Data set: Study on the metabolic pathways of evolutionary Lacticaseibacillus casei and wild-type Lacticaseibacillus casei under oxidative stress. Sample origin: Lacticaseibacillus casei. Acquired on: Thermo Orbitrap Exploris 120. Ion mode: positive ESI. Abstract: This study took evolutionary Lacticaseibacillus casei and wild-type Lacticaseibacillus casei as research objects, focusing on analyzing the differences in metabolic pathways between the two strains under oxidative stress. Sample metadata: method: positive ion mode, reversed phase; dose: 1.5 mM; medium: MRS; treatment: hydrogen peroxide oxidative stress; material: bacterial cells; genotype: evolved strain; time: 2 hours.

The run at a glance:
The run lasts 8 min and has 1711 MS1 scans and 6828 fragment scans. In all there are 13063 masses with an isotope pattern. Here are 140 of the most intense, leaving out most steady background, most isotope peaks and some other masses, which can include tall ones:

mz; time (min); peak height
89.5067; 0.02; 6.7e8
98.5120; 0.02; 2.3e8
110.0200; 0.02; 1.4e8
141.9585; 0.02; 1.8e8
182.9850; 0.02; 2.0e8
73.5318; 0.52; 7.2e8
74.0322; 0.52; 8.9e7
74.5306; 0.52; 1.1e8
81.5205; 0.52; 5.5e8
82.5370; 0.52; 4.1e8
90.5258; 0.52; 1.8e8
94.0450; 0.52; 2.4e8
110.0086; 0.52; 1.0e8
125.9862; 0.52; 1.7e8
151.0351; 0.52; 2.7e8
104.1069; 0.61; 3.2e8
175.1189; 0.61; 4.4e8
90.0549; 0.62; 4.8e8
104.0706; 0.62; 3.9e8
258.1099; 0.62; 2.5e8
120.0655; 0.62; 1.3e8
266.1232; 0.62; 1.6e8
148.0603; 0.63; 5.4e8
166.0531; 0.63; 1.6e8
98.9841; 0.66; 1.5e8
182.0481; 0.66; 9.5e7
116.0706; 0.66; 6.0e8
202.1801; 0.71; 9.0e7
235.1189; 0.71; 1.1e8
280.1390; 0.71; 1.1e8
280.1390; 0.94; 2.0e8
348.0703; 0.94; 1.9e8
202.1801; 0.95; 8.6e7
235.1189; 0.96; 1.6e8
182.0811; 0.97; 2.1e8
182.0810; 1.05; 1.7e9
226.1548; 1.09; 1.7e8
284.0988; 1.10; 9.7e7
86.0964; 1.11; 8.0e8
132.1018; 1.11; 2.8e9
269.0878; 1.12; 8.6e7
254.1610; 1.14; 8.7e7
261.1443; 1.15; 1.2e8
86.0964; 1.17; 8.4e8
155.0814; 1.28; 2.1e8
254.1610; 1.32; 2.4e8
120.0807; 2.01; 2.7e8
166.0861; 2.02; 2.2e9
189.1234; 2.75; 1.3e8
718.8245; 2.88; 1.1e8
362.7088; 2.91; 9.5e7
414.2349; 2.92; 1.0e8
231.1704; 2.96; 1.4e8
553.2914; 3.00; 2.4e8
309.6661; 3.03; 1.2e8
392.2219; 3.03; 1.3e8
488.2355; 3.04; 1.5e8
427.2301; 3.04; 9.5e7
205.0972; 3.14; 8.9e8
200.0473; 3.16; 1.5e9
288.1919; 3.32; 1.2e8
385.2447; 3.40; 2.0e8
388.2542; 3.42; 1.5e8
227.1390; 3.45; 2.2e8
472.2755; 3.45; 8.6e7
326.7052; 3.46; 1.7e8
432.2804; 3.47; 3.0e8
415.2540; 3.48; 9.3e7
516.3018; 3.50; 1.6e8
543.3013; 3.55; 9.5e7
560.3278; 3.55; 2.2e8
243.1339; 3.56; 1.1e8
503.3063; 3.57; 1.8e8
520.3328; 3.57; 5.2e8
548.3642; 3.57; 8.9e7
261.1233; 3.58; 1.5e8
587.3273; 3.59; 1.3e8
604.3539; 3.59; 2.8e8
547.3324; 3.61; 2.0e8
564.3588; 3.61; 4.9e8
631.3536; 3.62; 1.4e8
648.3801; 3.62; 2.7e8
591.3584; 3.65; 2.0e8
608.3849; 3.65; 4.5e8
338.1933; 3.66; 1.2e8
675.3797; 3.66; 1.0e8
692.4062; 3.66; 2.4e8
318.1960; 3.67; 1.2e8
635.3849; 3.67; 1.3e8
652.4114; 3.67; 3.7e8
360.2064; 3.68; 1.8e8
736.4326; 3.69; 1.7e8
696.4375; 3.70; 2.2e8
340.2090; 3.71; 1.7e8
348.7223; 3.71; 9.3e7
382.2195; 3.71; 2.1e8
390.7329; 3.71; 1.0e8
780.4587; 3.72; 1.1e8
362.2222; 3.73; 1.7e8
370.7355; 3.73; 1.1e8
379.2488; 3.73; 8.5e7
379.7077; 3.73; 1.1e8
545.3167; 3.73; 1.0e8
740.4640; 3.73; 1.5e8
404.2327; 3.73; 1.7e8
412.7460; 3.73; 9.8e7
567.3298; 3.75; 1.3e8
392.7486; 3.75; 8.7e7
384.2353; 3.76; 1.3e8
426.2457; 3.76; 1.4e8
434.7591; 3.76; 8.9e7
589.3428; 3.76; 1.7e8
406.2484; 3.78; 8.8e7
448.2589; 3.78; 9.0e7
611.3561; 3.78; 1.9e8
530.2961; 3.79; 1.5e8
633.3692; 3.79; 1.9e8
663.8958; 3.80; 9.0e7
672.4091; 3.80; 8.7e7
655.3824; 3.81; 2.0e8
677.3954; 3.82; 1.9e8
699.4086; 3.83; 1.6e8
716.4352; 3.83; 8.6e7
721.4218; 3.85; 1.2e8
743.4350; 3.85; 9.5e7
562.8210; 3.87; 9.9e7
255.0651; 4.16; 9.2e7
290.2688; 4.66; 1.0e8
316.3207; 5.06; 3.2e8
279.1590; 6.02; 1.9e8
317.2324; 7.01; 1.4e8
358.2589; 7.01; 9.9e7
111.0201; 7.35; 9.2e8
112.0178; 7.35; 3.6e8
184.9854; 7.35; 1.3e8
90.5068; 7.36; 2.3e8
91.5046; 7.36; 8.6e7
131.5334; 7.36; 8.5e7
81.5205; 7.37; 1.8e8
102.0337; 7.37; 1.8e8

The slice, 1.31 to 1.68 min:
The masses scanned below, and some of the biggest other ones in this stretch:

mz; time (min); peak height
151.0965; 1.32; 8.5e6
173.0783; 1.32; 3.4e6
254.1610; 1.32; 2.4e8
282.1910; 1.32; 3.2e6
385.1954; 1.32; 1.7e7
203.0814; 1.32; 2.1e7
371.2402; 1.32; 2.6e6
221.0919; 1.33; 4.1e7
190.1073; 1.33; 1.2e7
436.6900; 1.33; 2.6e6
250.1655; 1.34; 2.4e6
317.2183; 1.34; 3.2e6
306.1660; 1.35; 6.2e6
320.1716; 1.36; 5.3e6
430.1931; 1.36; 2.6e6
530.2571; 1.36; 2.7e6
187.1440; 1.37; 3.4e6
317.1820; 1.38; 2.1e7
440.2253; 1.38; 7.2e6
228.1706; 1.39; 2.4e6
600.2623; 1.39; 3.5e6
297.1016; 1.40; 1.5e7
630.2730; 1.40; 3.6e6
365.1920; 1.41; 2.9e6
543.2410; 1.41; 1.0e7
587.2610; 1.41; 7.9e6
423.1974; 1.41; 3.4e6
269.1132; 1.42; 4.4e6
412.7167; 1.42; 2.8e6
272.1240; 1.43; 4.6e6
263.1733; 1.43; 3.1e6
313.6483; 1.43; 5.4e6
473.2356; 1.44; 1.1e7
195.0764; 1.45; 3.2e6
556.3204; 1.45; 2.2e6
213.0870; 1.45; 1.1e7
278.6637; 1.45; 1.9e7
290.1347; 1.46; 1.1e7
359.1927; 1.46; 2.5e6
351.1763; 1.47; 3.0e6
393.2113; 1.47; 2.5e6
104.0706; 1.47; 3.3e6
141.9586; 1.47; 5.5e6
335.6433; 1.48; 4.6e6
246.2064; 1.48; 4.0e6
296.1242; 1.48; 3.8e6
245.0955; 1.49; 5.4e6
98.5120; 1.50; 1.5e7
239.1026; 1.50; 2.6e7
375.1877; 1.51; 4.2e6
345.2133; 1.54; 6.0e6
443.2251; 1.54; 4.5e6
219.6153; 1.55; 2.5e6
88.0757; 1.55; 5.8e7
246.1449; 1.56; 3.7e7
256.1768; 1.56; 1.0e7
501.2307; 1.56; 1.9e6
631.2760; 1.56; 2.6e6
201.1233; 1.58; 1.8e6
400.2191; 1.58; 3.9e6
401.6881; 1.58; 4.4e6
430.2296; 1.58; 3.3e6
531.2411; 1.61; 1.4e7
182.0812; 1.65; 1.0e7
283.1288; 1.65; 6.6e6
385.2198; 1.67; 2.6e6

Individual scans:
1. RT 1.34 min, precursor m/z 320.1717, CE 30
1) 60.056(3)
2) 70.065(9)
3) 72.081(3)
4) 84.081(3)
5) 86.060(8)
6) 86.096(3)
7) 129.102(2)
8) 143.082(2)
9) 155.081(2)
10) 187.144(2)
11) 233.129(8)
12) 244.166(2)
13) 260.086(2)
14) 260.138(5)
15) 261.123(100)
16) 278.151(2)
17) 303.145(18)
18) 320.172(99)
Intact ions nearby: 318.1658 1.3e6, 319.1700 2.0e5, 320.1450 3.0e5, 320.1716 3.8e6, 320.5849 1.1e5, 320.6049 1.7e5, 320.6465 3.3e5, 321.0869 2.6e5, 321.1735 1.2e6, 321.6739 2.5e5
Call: [M+H]+ of C15H21N5O3; probably N=C(N)NCCCC1NC(=O)C(Cc2ccc(O)cc2)NC1=O or a near isomer.
Peak assignments:
  m/z 320.172 C15H22N5O3+ (precursor)
  m/z 303.145 C15H19N4O3+ (NH3 lost)
  m/z 261.123 C14H17N2O3+ (CH5N3 lost)
  m/z 260.138 C14H18N3O2+ (CH4N2O lost)
  m/z 233.129 C13H17N2O2+ (C2H5N3O lost)
  m/z 86.060 C4H8NO+
  m/z 70.065 C4H8N+

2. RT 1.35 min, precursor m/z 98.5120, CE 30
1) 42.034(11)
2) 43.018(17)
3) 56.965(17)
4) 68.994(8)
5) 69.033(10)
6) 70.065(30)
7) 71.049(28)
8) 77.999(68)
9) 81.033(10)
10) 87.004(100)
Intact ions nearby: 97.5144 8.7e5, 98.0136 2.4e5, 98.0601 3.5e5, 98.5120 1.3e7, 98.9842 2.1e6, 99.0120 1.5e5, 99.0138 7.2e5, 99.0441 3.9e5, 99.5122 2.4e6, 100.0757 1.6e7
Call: Unassigned.

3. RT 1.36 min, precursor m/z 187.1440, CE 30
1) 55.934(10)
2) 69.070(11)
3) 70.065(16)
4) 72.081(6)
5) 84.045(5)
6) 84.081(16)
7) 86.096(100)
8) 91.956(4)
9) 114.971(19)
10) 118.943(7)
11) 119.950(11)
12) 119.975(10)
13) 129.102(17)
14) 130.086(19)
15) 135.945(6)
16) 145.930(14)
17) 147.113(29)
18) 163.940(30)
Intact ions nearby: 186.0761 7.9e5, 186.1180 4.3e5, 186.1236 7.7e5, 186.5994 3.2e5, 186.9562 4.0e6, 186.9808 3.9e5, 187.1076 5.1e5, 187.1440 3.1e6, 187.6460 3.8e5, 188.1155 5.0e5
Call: Ion formula probably C9H19N2O2+. Possibly formed in the source. The spectrum may be mixed.
Peak assignments:
  m/z 147.113 C6H15N2O2+ (C3H4 lost)
  m/z 130.086 C6H12NO2+ (C3H7N lost)
  m/z 129.102 C6H13N2O+ (C3H6O lost)
  m/z 86.096 C5H12N+
  m/z 84.081 C5H10N+
  m/z 84.045 C4H6NO+
  m/z 72.081 C4H10N+
  m/z 70.065 C4H8N+
  m/z 69.070 C5H9+

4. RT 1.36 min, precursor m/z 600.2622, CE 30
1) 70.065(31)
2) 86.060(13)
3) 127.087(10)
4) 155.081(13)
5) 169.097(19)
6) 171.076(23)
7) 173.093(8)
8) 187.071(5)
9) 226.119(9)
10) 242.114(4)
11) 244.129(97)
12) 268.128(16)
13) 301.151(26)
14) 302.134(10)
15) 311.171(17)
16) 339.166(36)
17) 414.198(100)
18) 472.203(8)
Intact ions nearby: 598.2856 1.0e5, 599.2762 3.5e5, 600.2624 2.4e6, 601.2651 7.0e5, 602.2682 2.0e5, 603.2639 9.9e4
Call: Ion C24H38N7O11+, likely [M+H]+ of C24H37N7O11; structure open.
Peak assignments:
  m/z 472.203 C19H30N5O9+
  m/z 414.198 C17H28N5O7+
  m/z 339.166 C15H23N4O5+
  m/z 311.171 C14H23N4O4+
  m/z 302.134 C12H20N3O6+
  m/z 301.151 C12H21N4O5+
  m/z 268.128 C12H18N3O4+
  m/z 244.129 C10H18N3O4+
  m/z 226.119 C10H16N3O3+
  m/z 187.071 C7H11N2O4+
  m/z 173.093 C7H13N2O3+
  m/z 171.076 C7H11N2O3+
  m/z 169.097 C8H13N2O2+
  m/z 155.081 C7H11N2O2+
  m/z 127.087 C6H11N2O+
  m/z 86.060 C4H8NO+
  m/z 70.065 C4H8N+

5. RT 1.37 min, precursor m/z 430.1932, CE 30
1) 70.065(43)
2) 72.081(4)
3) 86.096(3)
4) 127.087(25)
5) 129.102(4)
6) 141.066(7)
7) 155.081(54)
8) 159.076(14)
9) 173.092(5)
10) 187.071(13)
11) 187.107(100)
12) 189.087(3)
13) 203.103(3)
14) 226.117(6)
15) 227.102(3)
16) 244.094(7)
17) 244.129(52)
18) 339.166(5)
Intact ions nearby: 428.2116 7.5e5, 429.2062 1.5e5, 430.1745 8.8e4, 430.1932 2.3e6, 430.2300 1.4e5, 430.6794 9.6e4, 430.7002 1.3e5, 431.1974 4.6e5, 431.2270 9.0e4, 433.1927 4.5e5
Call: Ion C17H28N5O8+, likely [M+H]+ of C17H27N5O8; structure open.
Possible structures for C17H27N5O8 [M+H]+ (probability):
  CC(NC(=O)C1CCCN1C(=O)CNC(=O)C(C)NC(=O)C(N)CC(=O)O)C(=O)O (in silico), p=15%
  other, p=85%
Peak assignments:
  m/z 339.166 C15H23N4O5+ (C2H5NO3 lost)
  m/z 244.129 C10H18N3O4+
  m/z 244.094 C9H14N3O5+
  m/z 187.107 C8H15N2O3+
  m/z 187.071 C7H11N2O4+
  m/z 173.092 C7H13N2O3+
  m/z 159.076 C6H11N2O3+
  m/z 155.081 C7H11N2O2+
  m/z 141.066 C6H9N2O2+
  m/z 129.102 C6H13N2O+
  m/z 127.087 C6H11N2O+
  m/z 70.065 C4H8N+

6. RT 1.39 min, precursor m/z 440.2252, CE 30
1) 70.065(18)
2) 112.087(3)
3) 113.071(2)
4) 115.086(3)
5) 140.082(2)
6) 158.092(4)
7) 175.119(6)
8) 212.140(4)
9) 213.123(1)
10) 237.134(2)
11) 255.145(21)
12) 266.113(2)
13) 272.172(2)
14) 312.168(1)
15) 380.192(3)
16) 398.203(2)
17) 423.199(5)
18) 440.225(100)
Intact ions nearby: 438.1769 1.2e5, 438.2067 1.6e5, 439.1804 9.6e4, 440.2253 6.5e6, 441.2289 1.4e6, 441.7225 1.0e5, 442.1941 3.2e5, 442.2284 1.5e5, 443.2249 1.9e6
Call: Ion C18H30N7O6+, likely [M+H]+ of C18H29N7O6; structure open. Class: Polypeptides.
Possible structures for C18H29N7O6 [M+H]+ (probability):
  N=C(N)NCCCC(NC(=O)C1CCCN1C(=O)CNC(=O)C1CCC(=O)N1)C(=O)O (in silico), p=11%
  other, p=89%
Peak assignments:
  m/z 440.225 C18H30N7O6+ (precursor)
  m/z 423.199 C18H27N6O6+ (NH3 lost)
  m/z 398.203 C17H28N5O6+ (CH2N2 lost)
  m/z 380.192 C17H26N5O5+ (CH4N2O lost)
  m/z 272.172 C11H22N5O3+
  m/z 266.113 C12H16N3O4+
  m/z 255.145 C11H19N4O3+
  m/z 237.134 C11H17N4O2+
  m/z 213.123 C10H17N2O3+
  m/z 212.140 C10H18N3O2+
  m/z 175.119 C6H15N4O2+
  m/z 158.092 C6H12N3O2+
  m/z 140.082 C6H10N3O+
  m/z 115.086 C5H11N2O+
  m/z 113.071 C5H9N2O+
  m/z 112.087 C5H10N3+
  m/z 70.065 C4H8N+

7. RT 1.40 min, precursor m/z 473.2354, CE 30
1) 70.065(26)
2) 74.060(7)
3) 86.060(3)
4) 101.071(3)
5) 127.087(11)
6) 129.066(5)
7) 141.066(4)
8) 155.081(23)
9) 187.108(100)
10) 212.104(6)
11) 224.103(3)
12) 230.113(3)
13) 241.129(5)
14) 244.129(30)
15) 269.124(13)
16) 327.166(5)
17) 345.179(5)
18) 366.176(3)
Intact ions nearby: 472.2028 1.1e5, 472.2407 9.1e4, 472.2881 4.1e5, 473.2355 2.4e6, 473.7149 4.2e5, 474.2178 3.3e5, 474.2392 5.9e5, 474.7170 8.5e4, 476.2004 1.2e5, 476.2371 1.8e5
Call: Ion C19H33N6O8+, likely [M+H]+ of C19H32N6O8; structure open.
Peak assignments:
  m/z 327.166 C14H23N4O5+
  m/z 269.124 C11H17N4O4+
  m/z 244.129 C10H18N3O4+
  m/z 241.129 C10H17N4O3+
  m/z 212.104 C9H14N3O3+
  m/z 187.108 C8H15N2O3+
  m/z 155.081 C7H11N2O2+
  m/z 141.066 C6H9N2O2+
  m/z 129.066 C5H9N2O2+
  m/z 127.087 C6H11N2O+
  m/z 74.060 C3H8NO+
  m/z 70.065 C4H8N+

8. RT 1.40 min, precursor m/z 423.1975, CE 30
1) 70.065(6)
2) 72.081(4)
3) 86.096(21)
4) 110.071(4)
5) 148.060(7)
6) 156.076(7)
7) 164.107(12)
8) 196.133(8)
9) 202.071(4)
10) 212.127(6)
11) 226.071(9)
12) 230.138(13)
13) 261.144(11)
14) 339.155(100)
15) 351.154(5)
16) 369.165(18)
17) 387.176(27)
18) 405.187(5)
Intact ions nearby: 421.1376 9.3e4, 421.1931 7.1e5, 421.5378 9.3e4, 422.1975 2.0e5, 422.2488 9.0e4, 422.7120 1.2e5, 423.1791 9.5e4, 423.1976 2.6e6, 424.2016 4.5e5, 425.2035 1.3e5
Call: Ion C17H31N2O10+, likely [M+H]+ of C17H30N2O10; structure open. Class: Carboxylic acids and derivatives.
Possible structures for C17H30N2O10 [M+H]+ (probability):
  N-Fructosyl isoleucylglutamate, CCC(C)C(NCC1(O)OCC(O)C(O)C1O)C(=O)NC(CCC(=O)O)C(=O)O, p=14%
  CC(C)CC(NCC(=O)C(O)C(O)C(O)CO)C(=O)NC(CCC(=O)O)C(=O)O (in silico), p=10%
  other, p=76%
Peak assignments:
  m/z 405.187 C17H29N2O9+ (H2O lost)
  m/z 387.176 C17H27N2O8+ (2 H2O lost)
  m/z 369.165 C17H25N2O7+ (3 H2O lost)
  m/z 351.154 C17H23N2O6+
  m/z 339.155 C16H23N2O6+
  m/z 261.144 C11H21N2O5+
  m/z 230.138 C11H20NO4+
  m/z 226.071 C10H12NO5+
  m/z 212.127 C11H18NO3+
  m/z 202.071 C8H12NO5+
  m/z 196.133 C11H18NO2+
  m/z 164.107 C10H14NO+
  m/z 148.060 C5H10NO4+
  m/z 86.096 C5H12N+
  m/z 72.081 C4H10N+
  m/z 70.065 C4H8N+

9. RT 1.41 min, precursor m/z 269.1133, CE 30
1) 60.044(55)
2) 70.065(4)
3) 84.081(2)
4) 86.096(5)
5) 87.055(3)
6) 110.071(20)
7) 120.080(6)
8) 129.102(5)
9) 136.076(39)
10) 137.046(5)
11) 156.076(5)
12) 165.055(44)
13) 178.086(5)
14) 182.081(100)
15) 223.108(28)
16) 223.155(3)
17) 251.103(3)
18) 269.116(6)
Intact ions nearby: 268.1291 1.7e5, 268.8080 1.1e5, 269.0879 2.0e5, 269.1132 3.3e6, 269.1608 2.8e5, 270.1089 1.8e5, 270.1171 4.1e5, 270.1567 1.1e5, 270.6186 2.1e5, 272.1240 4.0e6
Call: Tentative: Ser-Tyr (C12H16N2O5, [M+H]+), NC(CO)C(=O)NC(Cc1ccc(O)cc1)C(=O)O, or a close isomer.
Peak assignments:
  m/z 269.116 C12H17N2O5+ (precursor)
  m/z 251.103 C12H15N2O4+ (H2O lost)
  m/z 223.108 C11H15N2O3+ (CH2O2 lost)
  m/z 182.081 C9H12NO3+ (C3H5NO2 lost)
  m/z 178.086 C10H12NO2+ (C2H5NO3 lost)
  m/z 165.055 C9H9O3+
  m/z 136.076 C8H10NO+
  m/z 87.055 C3H7N2O+
  m/z 60.044 C2H6NO+

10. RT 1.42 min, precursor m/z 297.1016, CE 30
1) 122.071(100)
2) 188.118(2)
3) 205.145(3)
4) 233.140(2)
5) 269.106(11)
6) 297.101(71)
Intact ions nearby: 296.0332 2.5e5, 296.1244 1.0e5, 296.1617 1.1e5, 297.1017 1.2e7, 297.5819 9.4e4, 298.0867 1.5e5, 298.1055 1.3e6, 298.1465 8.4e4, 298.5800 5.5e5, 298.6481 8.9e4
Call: The ion is C12H17N4O3S+. Class: Diazines.
Peak assignments:
  m/z 297.101 C12H17N4O3S+ (precursor)
  m/z 269.106 C11H17N4O2S+ (CO lost)
  m/z 122.071 C6H8N3+

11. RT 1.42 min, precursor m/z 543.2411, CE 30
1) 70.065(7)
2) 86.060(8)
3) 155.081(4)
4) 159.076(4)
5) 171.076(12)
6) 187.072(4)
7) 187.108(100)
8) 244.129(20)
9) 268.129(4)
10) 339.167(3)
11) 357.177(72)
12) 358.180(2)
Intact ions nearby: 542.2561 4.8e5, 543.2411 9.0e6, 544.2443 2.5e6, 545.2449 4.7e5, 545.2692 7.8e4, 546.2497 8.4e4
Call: Ion C22H35N6O10+, likely [M+H]+ of C22H34N6O10; structure open.
Peak assignments:
  m/z 357.177 C15H25N4O6+
  m/z 268.129 C12H18N3O4+
  m/z 244.129 C10H18N3O4+
  m/z 187.108 C8H15N2O3+
  m/z 171.076 C7H11N2O3+
  m/z 159.076 C6H11N2O3+
  m/z 86.060 C4H8NO+
  m/z 70.065 C4H8N+

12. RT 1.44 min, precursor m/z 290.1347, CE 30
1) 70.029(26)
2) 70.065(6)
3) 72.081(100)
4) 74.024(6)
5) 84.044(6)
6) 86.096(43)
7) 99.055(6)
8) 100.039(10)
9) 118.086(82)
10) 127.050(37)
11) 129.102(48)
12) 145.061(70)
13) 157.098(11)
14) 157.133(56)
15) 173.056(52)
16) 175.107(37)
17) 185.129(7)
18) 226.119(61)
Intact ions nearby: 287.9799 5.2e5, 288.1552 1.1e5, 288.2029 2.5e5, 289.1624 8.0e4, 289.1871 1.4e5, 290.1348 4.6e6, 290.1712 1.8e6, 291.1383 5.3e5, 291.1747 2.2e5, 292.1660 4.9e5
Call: Ion C11H20N3O6+, likely [M+H]+ of C11H19N3O6; structure open.
Possible structures for C11H19N3O6 [M+H]+ (probability):
  Asp-Gly-Val, CC(C)C(NC(=O)CNC(=O)C(N)CC(=O)O)C(=O)O, p=14%
  CC(C)C(NC(=O)CNC(=O)CC(N)C(=O)O)C(=O)O (in silico), p=4%
  other, p=82%
Peak assignments:
  m/z 226.119 C10H16N3O3+ (CH2O2 + H2O lost)
  m/z 185.129 C9H17N2O2+
  m/z 175.107 C7H15N2O3+
  m/z 173.056 C6H9N2O4+
  m/z 157.133 C8H17N2O+
  m/z 157.098 C7H13N2O2+
  m/z 145.061 C5H9N2O3+
  m/z 129.102 C6H13N2O+
  m/z 127.050 C5H7N2O2+
  m/z 118.086 C5H12NO2+
  m/z 100.039 C4H6NO2+
  m/z 99.055 C4H7N2O+
  m/z 86.096 C5H12N+
  m/z 84.044 C4H6NO+
  m/z 74.024 C2H4NO2+
  m/z 72.081 C4H10N+
  m/z 70.065 C4H8N+
  m/z 70.029 C3H4NO+

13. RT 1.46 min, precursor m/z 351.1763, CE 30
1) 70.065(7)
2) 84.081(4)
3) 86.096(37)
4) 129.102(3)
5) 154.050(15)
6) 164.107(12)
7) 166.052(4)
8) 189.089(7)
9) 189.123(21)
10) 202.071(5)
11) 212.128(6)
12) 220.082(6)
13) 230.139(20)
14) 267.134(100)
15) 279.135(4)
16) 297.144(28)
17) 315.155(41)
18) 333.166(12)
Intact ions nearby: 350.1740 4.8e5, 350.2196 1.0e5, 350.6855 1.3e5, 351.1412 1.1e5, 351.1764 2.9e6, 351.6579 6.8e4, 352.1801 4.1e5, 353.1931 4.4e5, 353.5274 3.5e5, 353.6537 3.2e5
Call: Ion C14H27N2O8+, likely [M+H]+ of C14H26N2O8; structure open.
Possible structures for C14H26N2O8 [M+H]+ (probability):
  CC(C)CC(NCC(=O)C(O)C(O)C(O)CO)C(=O)NCC(=O)O (in silico), p=10%
  CC(C)CC(NC(C=O)C(O)C(O)C(O)CO)C(=O)NCC(=O)O (in silico), p=3%
  other, p=87%
Peak assignments:
  m/z 333.166 C14H25N2O7+ (H2O lost)
  m/z 315.155 C14H23N2O6+ (2 H2O lost)
  m/z 297.144 C14H21N2O5+ (3 H2O lost)
  m/z 267.134 C13H19N2O4+
  m/z 230.139 C11H20NO4+
  m/z 220.082 C8H14NO6+
  m/z 212.128 C11H18NO3+
  m/z 202.071 C8H12NO5+
  m/z 189.123 C8H17N2O3+
  m/z 164.107 C10H14NO+
  m/z 154.050 C7H8NO3+
  m/z 86.096 C5H12N+
  m/z 84.081 C5H10N+
  m/z 70.065 C4H8N+

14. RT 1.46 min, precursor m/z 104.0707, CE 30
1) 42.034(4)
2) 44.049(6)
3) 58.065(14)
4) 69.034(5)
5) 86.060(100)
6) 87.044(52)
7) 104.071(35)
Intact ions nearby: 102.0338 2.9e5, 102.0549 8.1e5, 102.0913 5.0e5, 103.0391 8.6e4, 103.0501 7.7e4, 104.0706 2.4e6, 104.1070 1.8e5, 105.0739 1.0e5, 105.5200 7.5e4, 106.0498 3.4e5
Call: Ion C4H10NO2+, likely [M+H]+ of C4H9NO2; structure open.
Possible structures for C4H9NO2 [M+H]+ (probability):
  gamma-Aminobutyric acid, NCCCC(=O)O, p=21%
  other, p=79%
Peak assignments:
  m/z 104.071 C4H10NO2+ (precursor)
  m/z 87.044 C4H7O2+ (NH3 lost)
  m/z 86.060 C4H8NO+ (H2O lost)
  m/z 69.034 C4H5O+ (H2O + NH3 lost)
  m/z 58.065 C3H8N+ (CH2O2 lost)
  m/z 44.049 C2H6N+ (C2H4O2 lost)
  m/z 42.034 C2H4N+ (C2H6O2 lost)

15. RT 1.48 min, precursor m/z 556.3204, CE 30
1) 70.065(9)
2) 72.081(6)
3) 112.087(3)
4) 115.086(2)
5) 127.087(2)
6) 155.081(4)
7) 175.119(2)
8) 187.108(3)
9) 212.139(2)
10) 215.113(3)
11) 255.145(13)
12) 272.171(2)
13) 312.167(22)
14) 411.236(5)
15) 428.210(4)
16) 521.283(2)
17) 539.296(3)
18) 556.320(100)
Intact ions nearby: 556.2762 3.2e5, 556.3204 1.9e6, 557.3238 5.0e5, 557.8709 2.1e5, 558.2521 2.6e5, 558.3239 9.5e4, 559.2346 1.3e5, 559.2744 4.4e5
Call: Ion C23H42N9O7+, likely [M+H]+ of C23H41N9O7; structure open. Class: Polypeptides.
Peak assignments:
  m/z 556.320 C23H42N9O7+ (precursor)
  m/z 521.283 C23H37N8O6+ (H2O + NH3 lost)
  m/z 312.167 C13H22N5O4+
  m/z 255.145 C11H19N4O3+
  m/z 212.139 C10H18N3O2+
  m/z 187.108 C8H15N2O3+
  m/z 175.119 C6H15N4O2+
  m/z 155.081 C7H11N2O2+
  m/z 127.087 C6H11N2O+
  m/z 115.086 C5H11N2O+
  m/z 112.087 C5H10N3+
  m/z 72.081 C4H10N+
  m/z 70.065 C4H8N+

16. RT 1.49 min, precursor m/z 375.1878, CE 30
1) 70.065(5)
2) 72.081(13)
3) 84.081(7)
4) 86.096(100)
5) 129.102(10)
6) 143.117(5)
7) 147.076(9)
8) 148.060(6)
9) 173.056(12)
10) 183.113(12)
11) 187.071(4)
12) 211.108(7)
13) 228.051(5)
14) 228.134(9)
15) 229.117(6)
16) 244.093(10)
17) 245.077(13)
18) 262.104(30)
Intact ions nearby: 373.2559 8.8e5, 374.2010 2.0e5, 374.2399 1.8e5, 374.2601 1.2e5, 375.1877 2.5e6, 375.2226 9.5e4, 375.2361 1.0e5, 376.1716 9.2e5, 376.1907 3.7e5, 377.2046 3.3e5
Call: Ion C15H27N4O7+, likely [M+H]+ of C15H26N4O7; structure open.
Peak assignments:
  m/z 262.104 C9H16N3O6+
  m/z 245.077 C9H13N2O6+
  m/z 244.093 C9H14N3O5+
  m/z 229.117 C10H17N2O4+
  m/z 228.134 C10H18N3O3+
  m/z 228.051 C9H10NO6+
  m/z 211.108 C10H15N2O3+
  m/z 187.071 C7H11N2O4+
  m/z 183.113 C9H15N2O2+
  m/z 173.056 C6H9N2O4+
  m/z 148.060 C5H10NO4+
  m/z 147.076 C5H11N2O3+
  m/z 143.117 C7H15N2O+
  m/z 129.102 C6H13N2O+
  m/z 86.096 C5H12N+
  m/z 84.081 C5H10N+
  m/z 72.081 C4H10N+
  m/z 70.065 C4H8N+

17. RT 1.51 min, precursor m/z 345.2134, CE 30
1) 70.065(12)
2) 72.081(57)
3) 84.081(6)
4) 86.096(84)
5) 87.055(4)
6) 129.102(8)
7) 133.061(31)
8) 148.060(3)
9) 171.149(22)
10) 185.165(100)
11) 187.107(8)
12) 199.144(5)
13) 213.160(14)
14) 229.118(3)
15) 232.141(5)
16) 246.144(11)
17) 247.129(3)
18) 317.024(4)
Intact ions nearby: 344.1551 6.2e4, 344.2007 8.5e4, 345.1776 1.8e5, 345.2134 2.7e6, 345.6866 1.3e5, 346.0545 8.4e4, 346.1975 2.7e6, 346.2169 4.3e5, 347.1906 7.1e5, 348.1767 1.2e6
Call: Ion C15H29N4O5+, likely [M+H]+ of C15H28N4O5; structure open. Class: Polypeptides.
Possible structures for C15H28N4O5 [M+H]+ (probability):
  Val-Leu-Asn, CC(C)CC(NC(=O)C(N)C(C)C)C(=O)NC(CC(N)=O)C(=O)O, p=21%
  Val-Ile-Asn, CCC(C)C(NC(=O)C(N)C(C)C)C(=O)NC(CC(N)=O)C(=O)O, p=8%
  other, p=71%
Peak assignments:
  m/z 246.144 C10H20N3O4+ (C5H9NO lost)
  m/z 213.160 C11H21N2O2+
  m/z 199.144 C10H19N2O2+
  m/z 187.107 C8H15N2O3+
  m/z 185.165 C10H21N2O+
  m/z 171.149 C9H19N2O+
  m/z 133.061 C4H9N2O3+
  m/z 129.102 C6H13N2O+
  m/z 87.055 C3H7N2O+
  m/z 86.096 C5H12N+
  m/z 84.081 C5H10N+
  m/z 72.081 C4H10N+
  m/z 70.065 C4H8N+

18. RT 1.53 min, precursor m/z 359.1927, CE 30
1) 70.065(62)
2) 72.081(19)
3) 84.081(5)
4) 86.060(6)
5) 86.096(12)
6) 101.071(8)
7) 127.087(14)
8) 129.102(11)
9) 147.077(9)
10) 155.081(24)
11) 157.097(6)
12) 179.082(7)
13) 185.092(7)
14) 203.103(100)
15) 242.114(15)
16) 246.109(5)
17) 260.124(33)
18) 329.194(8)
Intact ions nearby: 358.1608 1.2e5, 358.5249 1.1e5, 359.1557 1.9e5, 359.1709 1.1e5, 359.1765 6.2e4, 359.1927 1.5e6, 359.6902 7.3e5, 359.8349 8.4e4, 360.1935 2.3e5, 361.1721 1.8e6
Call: Ion C15H27N4O6+, likely [M+H]+ of C15H26N4O6; structure open.
Possible structures for C15H26N4O6 [M+H]+ (probability):
  CC(C)C(NC(=O)C(CO)NC(=O)C1CCCN1C(=O)CN)C(=O)O, p=7%
  CC(C)C(N)C(=O)NCC(=O)N1CCCC1C(=O)NC(CO)C(=O)O (in silico), p=6%
  other, p=87%
Peak assignments:
  m/z 260.124 C10H18N3O5+ (C5H9NO lost)
  m/z 246.109 C9H16N3O5+
  m/z 242.114 C10H16N3O4+
  m/z 203.103 C8H15N2O4+
  m/z 185.092 C8H13N2O3+
  m/z 179.082 C9H11N2O2+
  m/z 157.097 C7H13N2O2+
  m/z 155.081 C7H11N2O2+
  m/z 147.077 C5H11N2O3+
  m/z 129.102 C6H13N2O+
  m/z 127.087 C6H11N2O+
  m/z 101.071 C4H9N2O+
  m/z 86.096 C5H12N+
  m/z 86.060 C4H8NO+
  m/z 84.081 C5H10N+
  m/z 72.081 C4H10N+
  m/z 70.065 C4H8N+

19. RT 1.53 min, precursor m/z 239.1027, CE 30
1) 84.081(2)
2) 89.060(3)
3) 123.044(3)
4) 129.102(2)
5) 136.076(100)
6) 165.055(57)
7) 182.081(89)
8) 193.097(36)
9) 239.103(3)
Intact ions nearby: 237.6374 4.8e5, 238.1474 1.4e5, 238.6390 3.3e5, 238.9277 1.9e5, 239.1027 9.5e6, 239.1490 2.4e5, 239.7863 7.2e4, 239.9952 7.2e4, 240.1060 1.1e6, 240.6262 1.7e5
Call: Neutral formula C11H14N2O4 ([M+H]+); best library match Gly-Tyr, SMILES NCC(O)=NC(Cc1ccc(O)cc1)C(=O)O.
Peak assignments:
  m/z 239.103 C11H15N2O4+ (precursor)
  m/z 193.097 C10H13N2O2+ (CH2O2 lost)
  m/z 182.081 C9H12NO3+ (C2H3NO lost)
  m/z 165.055 C9H9O3+ from *C(Cc1ccc(O)cc1)C(=O)O
  m/z 136.076 C8H10NO+ tyrosine immonium
  m/z 123.044 C7H7O2+

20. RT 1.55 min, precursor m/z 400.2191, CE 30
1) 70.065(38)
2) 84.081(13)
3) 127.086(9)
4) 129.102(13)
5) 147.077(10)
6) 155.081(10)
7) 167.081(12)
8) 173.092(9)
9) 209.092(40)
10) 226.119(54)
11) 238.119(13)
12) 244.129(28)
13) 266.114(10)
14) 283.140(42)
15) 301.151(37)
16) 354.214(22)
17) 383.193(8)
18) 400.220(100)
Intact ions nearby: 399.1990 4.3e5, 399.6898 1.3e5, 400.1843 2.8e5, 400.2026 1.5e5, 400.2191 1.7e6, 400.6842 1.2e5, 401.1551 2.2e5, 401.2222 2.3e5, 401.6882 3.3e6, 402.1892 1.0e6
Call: Ion C17H30N5O6+, likely [M+H]+ of C17H29N5O6; structure open.
Peak assignments:
  m/z 400.220 C17H30N5O6+ (precursor)
  m/z 383.193 C17H27N4O6+ (NH3 lost)
  m/z 354.214 C16H28N5O4+ (CH2O2 lost)
  m/z 301.151 C12H21N4O5+ (C5H9NO lost)
  m/z 283.140 C12H19N4O4+
  m/z 266.114 C12H16N3O4+
  m/z 244.129 C10H18N3O4+
  m/z 238.119 C11H16N3O3+
  m/z 226.119 C10H16N3O3+
  m/z 209.092 C10H13N2O3+
  m/z 173.092 C7H13N2O3+
  m/z 167.081 C8H11N2O2+
  m/z 155.081 C7H11N2O2+
  m/z 147.077 C5H11N2O3+
  m/z 129.102 C6H13N2O+
  m/z 127.086 C6H11N2O+
  m/z 84.081 C5H10N+
  m/z 70.065 C4H8N+

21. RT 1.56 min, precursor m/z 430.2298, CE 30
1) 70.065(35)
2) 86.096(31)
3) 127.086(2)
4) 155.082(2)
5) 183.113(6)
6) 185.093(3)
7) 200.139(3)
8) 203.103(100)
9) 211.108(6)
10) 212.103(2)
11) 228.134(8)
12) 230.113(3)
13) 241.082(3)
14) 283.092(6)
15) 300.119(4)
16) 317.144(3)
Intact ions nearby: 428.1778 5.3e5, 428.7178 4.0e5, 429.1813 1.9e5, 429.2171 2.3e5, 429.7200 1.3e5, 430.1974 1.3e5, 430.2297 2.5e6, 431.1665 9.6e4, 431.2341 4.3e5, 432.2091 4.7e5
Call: Ion C18H32N5O7+, likely [M+H]+ of C18H31N5O7; structure open.
Possible structures for C18H31N5O7 [M+H]+ (probability):
  CCC(C)C(N)C(=O)NC(CC(N)=O)C(=O)N1CCCC1C(=O)NC(CO)C(=O)O (in silico), p=14%
  other, p=86%
Peak assignments:
  m/z 300.119 C12H18N3O6+
  m/z 283.092 C12H15N2O6+
  m/z 228.134 C10H18N3O3+
  m/z 211.108 C10H15N2O3+
  m/z 203.103 C8H15N2O4+
  m/z 183.113 C9H15N2O2+
  m/z 86.096 C5H12N+
  m/z 70.065 C4H8N+

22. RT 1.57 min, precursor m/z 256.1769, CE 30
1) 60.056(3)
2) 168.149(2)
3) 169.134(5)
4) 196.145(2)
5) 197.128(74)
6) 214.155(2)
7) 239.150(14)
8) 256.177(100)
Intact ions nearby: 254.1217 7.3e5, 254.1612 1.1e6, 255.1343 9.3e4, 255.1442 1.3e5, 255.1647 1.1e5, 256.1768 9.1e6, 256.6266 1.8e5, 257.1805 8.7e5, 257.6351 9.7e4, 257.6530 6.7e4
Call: Ion C11H22N5O2+, likely [M+H]+ of C11H21N5O2; structure open. Class: Carboxylic acids and derivatives.
Possible structures for C11H21N5O2 [M+H]+ (probability):
  CC(C)C1NC(=O)C(CCCNC(=N)N)NC1=O (in silico), p=18%
  other, p=82%
Peak assignments:
  m/z 256.177 C11H22N5O2+ (precursor)
  m/z 239.150 C11H19N4O2+ (NH3 lost)
  m/z 197.128 C10H17N2O2+ (CH5N3 lost)
  m/z 169.134 C9H17N2O+ (C2H5N3O lost)

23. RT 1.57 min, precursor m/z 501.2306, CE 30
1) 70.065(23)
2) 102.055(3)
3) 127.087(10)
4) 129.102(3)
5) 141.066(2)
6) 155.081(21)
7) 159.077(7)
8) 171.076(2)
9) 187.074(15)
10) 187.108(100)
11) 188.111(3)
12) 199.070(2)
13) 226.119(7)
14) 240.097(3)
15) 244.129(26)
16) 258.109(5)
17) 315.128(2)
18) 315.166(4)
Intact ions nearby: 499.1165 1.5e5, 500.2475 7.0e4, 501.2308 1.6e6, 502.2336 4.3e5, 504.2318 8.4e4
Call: Ion C20H33N6O9+, likely [M+H]+ of C20H32N6O9; structure open. Class: Polypeptides.
Peak assignments:
  m/z 258.109 C10H16N3O5+
  m/z 244.129 C10H18N3O4+
  m/z 226.119 C10H16N3O3+
  m/z 187.108 C8H15N2O3+
  m/z 187.074 C12H11O2+
  m/z 159.077 C6H11N2O3+
  m/z 155.081 C7H11N2O2+
  m/z 127.087 C6H11N2O+
  m/z 70.065 C4H8N+

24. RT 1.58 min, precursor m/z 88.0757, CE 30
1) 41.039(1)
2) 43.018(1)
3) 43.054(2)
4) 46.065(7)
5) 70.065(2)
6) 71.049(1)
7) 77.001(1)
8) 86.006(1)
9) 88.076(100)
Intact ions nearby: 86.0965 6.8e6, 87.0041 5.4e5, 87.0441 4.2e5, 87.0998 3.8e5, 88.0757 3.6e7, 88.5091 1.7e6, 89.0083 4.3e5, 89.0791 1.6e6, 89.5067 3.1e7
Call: The ion is C4H10NO+. Possibly formed in the source.
Peak assignments:
  m/z 88.076 C4H10NO+ (precursor)
  m/z 71.049 C4H7O+ (NH3 lost)
  m/z 70.065 C4H8N+ (H2O lost)
  m/z 46.065 C2H8N+ (C2H2O lost)
  m/z 43.054 C3H7+ (CH3NO lost)
  m/z 43.018 C2H3O+ (C2H7N lost)
  m/z 41.039 C3H5+ (CH5NO lost)

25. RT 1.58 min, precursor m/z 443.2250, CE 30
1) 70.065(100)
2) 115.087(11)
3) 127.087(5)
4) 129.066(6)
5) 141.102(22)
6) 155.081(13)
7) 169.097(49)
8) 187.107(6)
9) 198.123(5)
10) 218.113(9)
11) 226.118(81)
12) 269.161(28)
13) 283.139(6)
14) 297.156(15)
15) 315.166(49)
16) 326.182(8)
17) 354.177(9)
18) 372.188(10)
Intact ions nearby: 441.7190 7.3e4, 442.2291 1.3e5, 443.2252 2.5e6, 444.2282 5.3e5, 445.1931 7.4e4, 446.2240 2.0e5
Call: Ion C18H31N6O7+, likely [M+H]+ of C18H30N6O7; structure open. Class: Polypeptides.
Possible structures for C18H30N6O7 [M+H]+ (probability):
  CC(N)C(=O)NCC(=O)N1CCCC1C(=O)NC(C)C(=O)NCC(=O)NC(C)C(=O)O (in silico), p=13%
  other, p=87%
Peak assignments:
  m/z 372.188 C15H26N5O6+ (C3H5NO lost)
  m/z 354.177 C15H24N5O5+ (C3H7NO2 lost)
  m/z 326.182 C14H24N5O4+
  m/z 315.166 C13H23N4O5+
  m/z 297.156 C13H21N4O4+
  m/z 283.139 C12H19N4O4+
  m/z 269.161 C12H21N4O3+
  m/z 226.118 C10H16N3O3+
  m/z 218.113 C8H16N3O4+
  m/z 198.123 C9H16N3O2+
  m/z 187.107 C8H15N2O3+
  m/z 169.097 C8H13N2O2+
  m/z 155.081 C7H11N2O2+
  m/z 141.102 C7H13N2O+
  m/z 129.066 C5H9N2O2+
  m/z 127.087 C6H11N2O+
  m/z 115.087 C5H11N2O+
  m/z 70.065 C4H8N+

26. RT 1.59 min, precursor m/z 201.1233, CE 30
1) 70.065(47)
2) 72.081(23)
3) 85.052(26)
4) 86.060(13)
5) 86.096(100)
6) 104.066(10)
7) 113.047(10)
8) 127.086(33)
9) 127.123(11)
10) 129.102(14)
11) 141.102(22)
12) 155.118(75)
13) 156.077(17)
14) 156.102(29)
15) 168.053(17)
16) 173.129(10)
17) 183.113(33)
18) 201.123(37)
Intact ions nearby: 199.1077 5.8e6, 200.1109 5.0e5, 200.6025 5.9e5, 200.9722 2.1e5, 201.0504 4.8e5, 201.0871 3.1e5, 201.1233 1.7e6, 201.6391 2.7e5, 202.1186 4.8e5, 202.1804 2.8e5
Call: The ion is C9H17N2O3+. Possibly formed in the source.
Peak assignments:
  m/z 201.123 C9H17N2O3+ (precursor)
  m/z 183.113 C9H15N2O2+ (H2O lost)
  m/z 173.129 C8H17N2O2+ (CO lost)
  m/z 156.102 C8H14NO2+ (CH3NO lost)
  m/z 155.118 C8H15N2O+ (CH2O2 lost)
  m/z 141.102 C7H13N2O+ (C2H4O2 lost)
  m/z 129.102 C6H13N2O+ (C3H4O2 lost)
  m/z 127.123 C7H15N2+ (C2H2O3 lost)
  m/z 127.086 C6H11N2O+ (C3H6O2 lost)
  m/z 86.096 C5H12N+
  m/z 86.060 C4H8NO+
  m/z 72.081 C4H10N+
  m/z 70.065 C4H8N+

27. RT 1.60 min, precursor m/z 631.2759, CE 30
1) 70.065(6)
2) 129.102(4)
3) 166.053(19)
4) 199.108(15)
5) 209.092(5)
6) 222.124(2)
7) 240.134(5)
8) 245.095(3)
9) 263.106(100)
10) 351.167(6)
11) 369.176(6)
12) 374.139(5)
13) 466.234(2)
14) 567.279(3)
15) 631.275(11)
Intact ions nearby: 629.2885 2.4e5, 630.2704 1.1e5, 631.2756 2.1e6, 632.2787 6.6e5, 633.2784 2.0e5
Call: Ion C26H43N6O10S+, likely [M+H]+ of C26H42N6O10S; structure open.
Possible structures for C26H42N6O10S [M+H]+ (probability):
  CS(=O)CCC(NC(=O)C1CCCN1C(=O)C(CCC(=O)O)NC(=O)C(CCCCN)NC(=O)C1CCC(=O)N1)C(=O)O (in silico), p=23%
  other, p=77%
Peak assignments:
  m/z 631.275 C26H43N6O10S+ (precursor)
  m/z 351.167 C16H23N4O5+
  m/z 240.134 C11H18N3O3+
  m/z 209.092 C10H13N2O3+
  m/z 199.108 C9H15N2O3+
  m/z 166.053 C5H12NO3S+
  m/z 70.065 C4H8N+

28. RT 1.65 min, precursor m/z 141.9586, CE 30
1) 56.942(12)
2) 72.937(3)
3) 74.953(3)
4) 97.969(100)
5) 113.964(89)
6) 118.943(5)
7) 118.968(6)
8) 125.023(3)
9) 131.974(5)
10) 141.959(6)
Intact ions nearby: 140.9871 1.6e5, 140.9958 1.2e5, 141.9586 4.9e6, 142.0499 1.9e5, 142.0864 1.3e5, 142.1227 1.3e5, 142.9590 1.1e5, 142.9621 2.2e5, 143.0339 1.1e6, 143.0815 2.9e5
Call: Reads as inorganic or metal-containing ion.

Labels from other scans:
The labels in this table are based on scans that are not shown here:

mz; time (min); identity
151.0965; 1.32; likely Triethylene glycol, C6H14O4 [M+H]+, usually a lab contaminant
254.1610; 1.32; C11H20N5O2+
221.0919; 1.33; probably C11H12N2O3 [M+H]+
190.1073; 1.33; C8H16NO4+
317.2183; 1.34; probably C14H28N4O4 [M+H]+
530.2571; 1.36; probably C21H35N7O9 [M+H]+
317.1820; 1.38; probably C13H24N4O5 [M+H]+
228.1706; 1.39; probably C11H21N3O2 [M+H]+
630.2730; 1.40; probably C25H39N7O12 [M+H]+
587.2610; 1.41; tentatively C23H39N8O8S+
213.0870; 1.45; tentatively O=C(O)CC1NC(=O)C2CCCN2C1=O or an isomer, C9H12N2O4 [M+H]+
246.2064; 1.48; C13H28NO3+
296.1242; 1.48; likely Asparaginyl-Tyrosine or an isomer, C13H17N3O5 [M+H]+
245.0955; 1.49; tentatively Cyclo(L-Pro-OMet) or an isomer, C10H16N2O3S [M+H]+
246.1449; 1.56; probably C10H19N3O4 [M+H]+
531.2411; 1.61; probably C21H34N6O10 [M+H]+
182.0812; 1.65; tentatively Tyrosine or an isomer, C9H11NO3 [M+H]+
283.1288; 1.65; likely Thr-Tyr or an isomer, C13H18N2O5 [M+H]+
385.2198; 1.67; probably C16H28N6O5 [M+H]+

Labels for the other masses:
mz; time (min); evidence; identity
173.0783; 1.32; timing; probably [M+Na]+ of the molecule that gives 151.0965 (likely Triethylene glycol), usually a lab contaminant
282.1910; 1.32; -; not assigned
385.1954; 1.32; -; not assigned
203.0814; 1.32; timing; probably [M+H-H2O]+ of the molecule that gives 221.0919 (C11H12N2O3)
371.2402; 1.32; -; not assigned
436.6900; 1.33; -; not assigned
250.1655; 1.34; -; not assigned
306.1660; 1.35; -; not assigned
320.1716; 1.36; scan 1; likely N=C(N)NCCCC1NC(=O)C(Cc2ccc(O)cc2)NC1=O or an isomer, C15H21N5O3 [M+H]+
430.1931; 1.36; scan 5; probably C17H27N5O8 [M+H]+
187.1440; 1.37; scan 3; tentatively C9H19N2O2+ (the spectrum may be mixed)
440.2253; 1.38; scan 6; probably C18H29N7O6 [M+H]+
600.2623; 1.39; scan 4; probably C24H37N7O11 [M+H]+
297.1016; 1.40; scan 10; C12H17N4O3S+
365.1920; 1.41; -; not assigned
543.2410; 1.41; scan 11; probably C22H34N6O10 [M+H]+
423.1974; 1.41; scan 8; probably C17H30N2O10 [M+H]+
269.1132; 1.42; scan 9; tentatively Ser-Tyr or an isomer, C12H16N2O5 [M+H]+
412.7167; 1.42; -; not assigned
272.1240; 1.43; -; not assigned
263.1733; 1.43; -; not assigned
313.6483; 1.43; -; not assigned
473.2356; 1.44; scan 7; probably C19H32N6O8 [M+H]+
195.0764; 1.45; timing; probably [M+H-H2O]+ of the molecule that gives 213.0870 (tentatively O=C(O)CC1NC(=O)C2CCCN2C1=O or an isomer)
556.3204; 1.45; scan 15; probably C23H41N9O7 [M+H]+
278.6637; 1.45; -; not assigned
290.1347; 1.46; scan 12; probably C11H19N3O6 [M+H]+
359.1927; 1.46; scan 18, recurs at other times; probably C15H26N4O6 [M+H]+ (perhaps background, or a peak's tail)
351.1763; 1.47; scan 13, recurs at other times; probably C14H26N2O8 [M+H]+ (perhaps background, or a peak's tail)
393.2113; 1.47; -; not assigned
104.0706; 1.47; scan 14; probably C4H9NO2 [M+H]+
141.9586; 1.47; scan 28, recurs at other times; probably an inorganic or metal-containing ion (perhaps background, or a peak's tail)
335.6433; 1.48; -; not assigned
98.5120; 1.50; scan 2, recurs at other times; not assigned (perhaps background, or a peak's tail)
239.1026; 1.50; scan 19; putatively Gly-Tyr, C11H14N2O4 [M+H]+
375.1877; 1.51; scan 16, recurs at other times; probably C15H26N4O7 [M+H]+ (perhaps background, or a peak's tail)
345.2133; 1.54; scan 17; probably C15H28N4O5 [M+H]+
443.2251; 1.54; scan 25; probably C18H30N6O7 [M+H]+
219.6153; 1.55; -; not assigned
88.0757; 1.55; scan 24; C4H10NO+
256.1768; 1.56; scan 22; probably C11H21N5O2 [M+H]+
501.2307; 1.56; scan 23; probably C20H32N6O9 [M+H]+
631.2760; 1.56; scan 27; probably C26H42N6O10S [M+H]+
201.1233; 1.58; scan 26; C9H17N2O3+
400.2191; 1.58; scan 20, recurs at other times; probably C17H29N5O6 [M+H]+ (perhaps background, or a peak's tail)
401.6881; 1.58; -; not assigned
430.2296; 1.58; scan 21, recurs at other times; probably C18H31N5O7 [M+H]+ (perhaps background, or a peak's tail)

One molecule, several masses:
- At 1.32 min, 2 masses probably come from one molecule, likely Triethylene glycol (C6H14O4), usually a lab contaminant: 151.0965 [M+H]+ and 173.0783 [M+Na]+.
- At 1.33 min, 2 masses probably come from one molecule, C11H12N2O3: 221.0919 [M+H]+ and 203.0814 [M+H-H2O]+.
- At 1.45 min, 2 masses probably come from one molecule, tentatively O=C(O)CC1NC(=O)C2CCCN2C1=O or an isomer (C9H12N2O4): 213.0870 [M+H]+ and 195.0764 [M+H-H2O]+.